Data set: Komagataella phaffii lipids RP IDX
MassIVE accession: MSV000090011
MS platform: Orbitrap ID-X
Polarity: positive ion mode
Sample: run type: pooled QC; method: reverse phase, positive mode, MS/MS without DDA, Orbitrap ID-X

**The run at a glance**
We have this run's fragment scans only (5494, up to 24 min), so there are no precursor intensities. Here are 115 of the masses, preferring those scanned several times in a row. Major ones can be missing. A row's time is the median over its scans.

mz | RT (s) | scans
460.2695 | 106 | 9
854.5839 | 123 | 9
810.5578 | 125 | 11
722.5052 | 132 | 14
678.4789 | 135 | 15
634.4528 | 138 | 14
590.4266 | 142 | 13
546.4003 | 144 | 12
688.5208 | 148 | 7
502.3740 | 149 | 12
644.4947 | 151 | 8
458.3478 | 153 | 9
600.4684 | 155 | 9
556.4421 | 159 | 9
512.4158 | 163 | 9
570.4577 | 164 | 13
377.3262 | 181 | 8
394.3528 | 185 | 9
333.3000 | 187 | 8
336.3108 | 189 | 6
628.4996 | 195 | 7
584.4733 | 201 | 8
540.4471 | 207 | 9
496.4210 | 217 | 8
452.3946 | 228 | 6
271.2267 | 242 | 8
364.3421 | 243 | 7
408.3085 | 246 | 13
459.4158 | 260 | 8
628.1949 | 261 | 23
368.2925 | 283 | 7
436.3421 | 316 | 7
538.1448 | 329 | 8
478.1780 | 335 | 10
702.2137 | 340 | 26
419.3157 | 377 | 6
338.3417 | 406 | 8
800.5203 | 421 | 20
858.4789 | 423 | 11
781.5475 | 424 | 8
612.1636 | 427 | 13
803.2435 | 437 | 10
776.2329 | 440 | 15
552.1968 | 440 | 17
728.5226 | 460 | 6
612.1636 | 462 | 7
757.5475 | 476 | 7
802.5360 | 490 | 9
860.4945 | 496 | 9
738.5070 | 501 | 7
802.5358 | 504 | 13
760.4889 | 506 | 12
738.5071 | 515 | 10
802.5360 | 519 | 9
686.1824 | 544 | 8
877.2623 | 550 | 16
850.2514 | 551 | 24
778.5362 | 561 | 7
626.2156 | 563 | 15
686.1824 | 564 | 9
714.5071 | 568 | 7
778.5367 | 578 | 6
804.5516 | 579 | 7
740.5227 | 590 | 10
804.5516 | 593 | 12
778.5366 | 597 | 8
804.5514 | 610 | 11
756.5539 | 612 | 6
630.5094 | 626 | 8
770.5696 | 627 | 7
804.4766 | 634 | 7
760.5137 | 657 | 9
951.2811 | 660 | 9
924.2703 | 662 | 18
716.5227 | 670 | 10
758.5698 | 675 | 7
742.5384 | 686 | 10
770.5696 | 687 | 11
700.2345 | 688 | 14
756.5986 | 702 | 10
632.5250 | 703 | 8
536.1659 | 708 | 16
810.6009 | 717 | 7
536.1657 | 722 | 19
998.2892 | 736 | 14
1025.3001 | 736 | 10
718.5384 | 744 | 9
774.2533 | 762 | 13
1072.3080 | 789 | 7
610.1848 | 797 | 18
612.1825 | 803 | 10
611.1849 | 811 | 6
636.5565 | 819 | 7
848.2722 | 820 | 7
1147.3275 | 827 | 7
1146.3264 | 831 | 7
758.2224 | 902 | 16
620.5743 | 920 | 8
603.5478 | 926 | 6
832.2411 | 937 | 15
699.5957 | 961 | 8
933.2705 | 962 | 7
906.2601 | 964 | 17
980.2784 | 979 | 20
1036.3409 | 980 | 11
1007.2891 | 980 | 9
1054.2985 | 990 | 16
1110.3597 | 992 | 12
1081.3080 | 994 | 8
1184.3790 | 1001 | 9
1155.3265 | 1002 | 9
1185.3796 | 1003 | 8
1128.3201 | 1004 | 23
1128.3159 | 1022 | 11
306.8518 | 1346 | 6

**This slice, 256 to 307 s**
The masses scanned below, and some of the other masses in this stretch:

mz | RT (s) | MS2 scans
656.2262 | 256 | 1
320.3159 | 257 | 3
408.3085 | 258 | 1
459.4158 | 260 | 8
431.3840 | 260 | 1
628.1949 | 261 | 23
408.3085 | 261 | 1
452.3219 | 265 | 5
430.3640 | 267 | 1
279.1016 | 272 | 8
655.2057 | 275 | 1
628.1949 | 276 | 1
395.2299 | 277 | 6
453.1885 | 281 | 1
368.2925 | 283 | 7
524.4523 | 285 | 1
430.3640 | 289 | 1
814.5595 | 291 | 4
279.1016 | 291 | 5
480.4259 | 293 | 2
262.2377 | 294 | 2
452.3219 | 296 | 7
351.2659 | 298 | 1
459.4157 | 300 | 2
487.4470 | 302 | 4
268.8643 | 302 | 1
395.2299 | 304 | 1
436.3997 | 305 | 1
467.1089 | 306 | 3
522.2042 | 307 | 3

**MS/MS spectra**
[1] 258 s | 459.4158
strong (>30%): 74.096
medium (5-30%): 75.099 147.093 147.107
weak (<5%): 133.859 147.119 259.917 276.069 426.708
Formula candidates: C26H55N2O4+, score 0.16. Low-mass fragments fit 74.096 C4H12N+.

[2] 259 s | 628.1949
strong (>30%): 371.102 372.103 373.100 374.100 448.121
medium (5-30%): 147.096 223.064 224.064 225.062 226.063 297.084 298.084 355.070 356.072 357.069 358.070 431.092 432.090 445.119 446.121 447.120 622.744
Likely siloxane background ion. A better scan would help confirm this. (p = 0.93)

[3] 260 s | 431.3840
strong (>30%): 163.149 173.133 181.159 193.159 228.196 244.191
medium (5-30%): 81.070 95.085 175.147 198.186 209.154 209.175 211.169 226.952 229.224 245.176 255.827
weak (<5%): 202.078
Low-mass fragments fit 173.133 C13H17+, 95.085 C7H11+, 81.070 C6H9+.

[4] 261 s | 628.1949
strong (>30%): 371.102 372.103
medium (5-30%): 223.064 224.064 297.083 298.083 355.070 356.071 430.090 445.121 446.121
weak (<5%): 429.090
Likely siloxane background ion. A better scan would help confirm this. (p = 0.93)

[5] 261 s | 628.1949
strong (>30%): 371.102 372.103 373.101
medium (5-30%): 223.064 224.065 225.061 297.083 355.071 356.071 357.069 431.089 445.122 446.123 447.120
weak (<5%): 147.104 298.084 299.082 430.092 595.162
Likely siloxane background ion. A better scan would help confirm this. (p = 0.93)

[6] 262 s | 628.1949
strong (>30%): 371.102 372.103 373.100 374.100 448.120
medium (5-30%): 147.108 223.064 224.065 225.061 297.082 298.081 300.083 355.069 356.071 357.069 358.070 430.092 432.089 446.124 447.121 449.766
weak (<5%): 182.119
Likely siloxane background ion. A better scan would help confirm this. (p = 0.93)

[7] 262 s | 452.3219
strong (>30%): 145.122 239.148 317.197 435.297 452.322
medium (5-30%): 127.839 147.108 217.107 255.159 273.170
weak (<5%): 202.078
Ion formula probably C22H46NO8+.

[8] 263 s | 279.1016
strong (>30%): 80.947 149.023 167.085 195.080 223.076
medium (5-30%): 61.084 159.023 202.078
Ion formula probably C18H15O3+. (p = 0.57).
Assigned peaks:
- 149.023 = C8H5O3+ (loss of C10H10)
- 167.085 = C13H11+ (loss of C5H4O3)
- 195.080 = C14H11O+ (loss of C4H4O2)
- 223.076 = C15H11O2+ (loss of C3H4O)

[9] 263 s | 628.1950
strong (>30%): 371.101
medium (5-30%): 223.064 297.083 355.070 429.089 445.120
Likely siloxane background ion. (p = 0.95)

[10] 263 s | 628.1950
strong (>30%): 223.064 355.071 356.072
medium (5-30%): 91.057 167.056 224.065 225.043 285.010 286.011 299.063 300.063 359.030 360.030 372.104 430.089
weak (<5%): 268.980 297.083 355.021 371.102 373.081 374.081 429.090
Likely siloxane background ion. (p = 0.95)

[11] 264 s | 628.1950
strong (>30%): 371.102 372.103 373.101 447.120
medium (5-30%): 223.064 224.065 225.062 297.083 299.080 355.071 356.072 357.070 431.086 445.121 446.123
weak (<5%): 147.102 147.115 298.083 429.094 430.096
Likely siloxane background ion. A better scan would help confirm this. (p = 0.93)

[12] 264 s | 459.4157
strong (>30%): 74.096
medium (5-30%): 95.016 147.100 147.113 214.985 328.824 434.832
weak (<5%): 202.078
Formula candidates: C26H55N2O4+, score 0.14. Low-mass fragments fit 147.113 C6H15N2O2+, 74.096 C4H12N+.

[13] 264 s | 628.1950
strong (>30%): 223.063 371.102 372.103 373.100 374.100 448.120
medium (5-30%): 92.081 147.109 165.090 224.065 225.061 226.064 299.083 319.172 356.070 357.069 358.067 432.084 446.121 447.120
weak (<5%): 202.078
Likely siloxane background ion. A better scan would help confirm this. (p = 0.93)

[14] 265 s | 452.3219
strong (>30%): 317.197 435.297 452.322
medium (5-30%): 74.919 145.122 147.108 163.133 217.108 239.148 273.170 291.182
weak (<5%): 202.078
Low-mass fragments fit 163.133 C8H19O3+, 145.122 C8H17O2+.

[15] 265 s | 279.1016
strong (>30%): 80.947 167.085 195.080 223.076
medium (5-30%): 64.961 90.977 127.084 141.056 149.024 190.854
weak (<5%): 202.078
Ion formula probably C18H15O3+. (p = 0.57).
Assigned peaks:
- 149.024 = C8H5O3+ (loss of C10H10)
- 167.085 = C13H11+ (loss of C5H4O3)
- 195.080 = C14H11O+ (loss of C4H4O2)
- 223.076 = C15H11O2+ (loss of C3H4O)

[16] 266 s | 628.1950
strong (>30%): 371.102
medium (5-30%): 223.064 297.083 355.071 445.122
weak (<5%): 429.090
Likely siloxane background ion. (p = 0.95)

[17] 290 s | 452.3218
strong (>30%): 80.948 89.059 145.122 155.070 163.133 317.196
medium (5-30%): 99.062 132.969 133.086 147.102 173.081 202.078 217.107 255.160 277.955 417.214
Tentatively Bis[2-(2-butoxyethoxy)ethyl] hexandioate, CCCCOCCOCCOC(=O)CCCCC(=O)OCCOCCOCCCC (C22H42O8, [M+NH4]+). A better scan would help confirm this. (p = 0.58).
Assigned peaks:
- 89.059 = C4H9O2+
- 133.086 = C6H13O3+
- 145.122 = C8H17O2+
- 147.102 = C7H15O3+
- 155.070 = C8H11O3+
- 163.133 = C8H19O3+
- 173.081 = C8H13O4+
- 217.107 = C10H17O5+
Candidates for C22H42O8 [M+NH4]+, with the chance of each:
- Bis[2-(2-butoxyethoxy)ethyl] hexandioate, CCCCOCCOCCOC(=O)CCCCC(=O)OCCOCCOCCCC, p=0.58
- bis[2-[2-(2-methylpropoxy)ethoxy]ethyl] hexanedioate, CC(C)COCCOCCOC(=O)CCCCC(=O)OCCOCCOCC(C)C, p=0.04
- bis[2-(2-butoxyethoxy)ethyl] 2-propylpropanedioate, CCCCOCCOCCOC(=O)C(CCC)C(=O)OCCOCCOCCCC, p=0.03
- other, p=0.35

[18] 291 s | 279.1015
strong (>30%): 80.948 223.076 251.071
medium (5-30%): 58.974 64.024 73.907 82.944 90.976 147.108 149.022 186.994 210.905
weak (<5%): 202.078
Ion formula C18H15O3+; adduct and structure open. A better scan would help confirm this. (p = 0.97).
Assigned peaks:
- 149.022 = C8H5O3+ (loss of C10H10)
- 223.076 = C15H11O2+ (loss of C3H4O)
- 251.071 = C16H11O3+ (loss of C2H4)
Candidates for C18H14O3 [M+H]+, with the chance of each:
- 2-ethoxy-3-phenylnaphthalene-1,4-dione, CCOC1=C(c2ccccc2)C(=O)c2ccccc2C1=O, p=0.29
- other, p=0.71

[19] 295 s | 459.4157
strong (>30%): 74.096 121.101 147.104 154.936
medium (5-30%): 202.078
Formula candidates: C26H55N2O4+, score 0.16. Low-mass fragments fit 121.101 C9H13+, 74.096 C4H12N+.

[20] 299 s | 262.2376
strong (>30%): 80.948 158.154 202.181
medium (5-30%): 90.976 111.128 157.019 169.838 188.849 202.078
Ion formula probably C14H32NO3+. This spectrum alone may not be enough to confirm it. Some main peaks are unassigned, so the spectrum may be mixed.

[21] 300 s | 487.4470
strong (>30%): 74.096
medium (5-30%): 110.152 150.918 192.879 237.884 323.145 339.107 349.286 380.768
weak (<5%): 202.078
Formula candidates: C28H59N2O4+, score 0.13. Low-mass fragments fit 74.096 C4H12N+.

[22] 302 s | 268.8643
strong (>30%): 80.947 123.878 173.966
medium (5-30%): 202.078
Likely inorganic or metal-containing ion. (p = 0.65)

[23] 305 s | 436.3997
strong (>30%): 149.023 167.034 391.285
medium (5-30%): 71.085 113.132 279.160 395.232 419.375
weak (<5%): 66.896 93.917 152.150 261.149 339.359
C24H54NO5+; most likely C24H50O5 as [M+NH4]+. No structure assigned.

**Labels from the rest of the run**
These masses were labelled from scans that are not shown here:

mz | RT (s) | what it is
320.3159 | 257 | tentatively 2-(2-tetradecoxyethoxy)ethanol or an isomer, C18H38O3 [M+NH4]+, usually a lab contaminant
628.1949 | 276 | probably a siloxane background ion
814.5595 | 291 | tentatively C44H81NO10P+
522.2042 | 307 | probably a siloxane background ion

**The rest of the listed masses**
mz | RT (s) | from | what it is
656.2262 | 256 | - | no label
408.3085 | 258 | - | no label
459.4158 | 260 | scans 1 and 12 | no label
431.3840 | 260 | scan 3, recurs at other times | no label (perhaps background, or a peak's tail)
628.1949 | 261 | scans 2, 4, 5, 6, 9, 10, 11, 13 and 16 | probably a siloxane background ion
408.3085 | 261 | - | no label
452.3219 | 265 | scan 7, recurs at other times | tentatively C22H46NO8+ (perhaps background, or a peak's tail)
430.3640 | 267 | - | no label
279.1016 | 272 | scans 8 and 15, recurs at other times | tentatively C18H15O3+ (perhaps background, or a peak's tail)
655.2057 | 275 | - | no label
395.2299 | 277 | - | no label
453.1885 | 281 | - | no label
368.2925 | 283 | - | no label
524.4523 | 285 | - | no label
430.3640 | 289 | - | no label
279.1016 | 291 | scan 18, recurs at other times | probably C18H15O3+ (perhaps background, or a peak's tail)
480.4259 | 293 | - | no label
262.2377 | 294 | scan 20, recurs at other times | tentatively C14H32NO3+ (the spectrum may be mixed) (perhaps background, or a peak's tail)
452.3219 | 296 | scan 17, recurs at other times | tentatively Bis[2-(2-butoxyethoxy)ethyl] hexandioate, C22H42O8 [M+NH4]+, usually a lab contaminant (perhaps background, or a peak's tail)
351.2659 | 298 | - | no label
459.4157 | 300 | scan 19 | no label
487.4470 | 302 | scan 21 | no label
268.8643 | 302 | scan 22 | probably an inorganic or metal-containing ion
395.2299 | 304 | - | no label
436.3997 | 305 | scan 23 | probably C24H50O5 [M+NH4]+
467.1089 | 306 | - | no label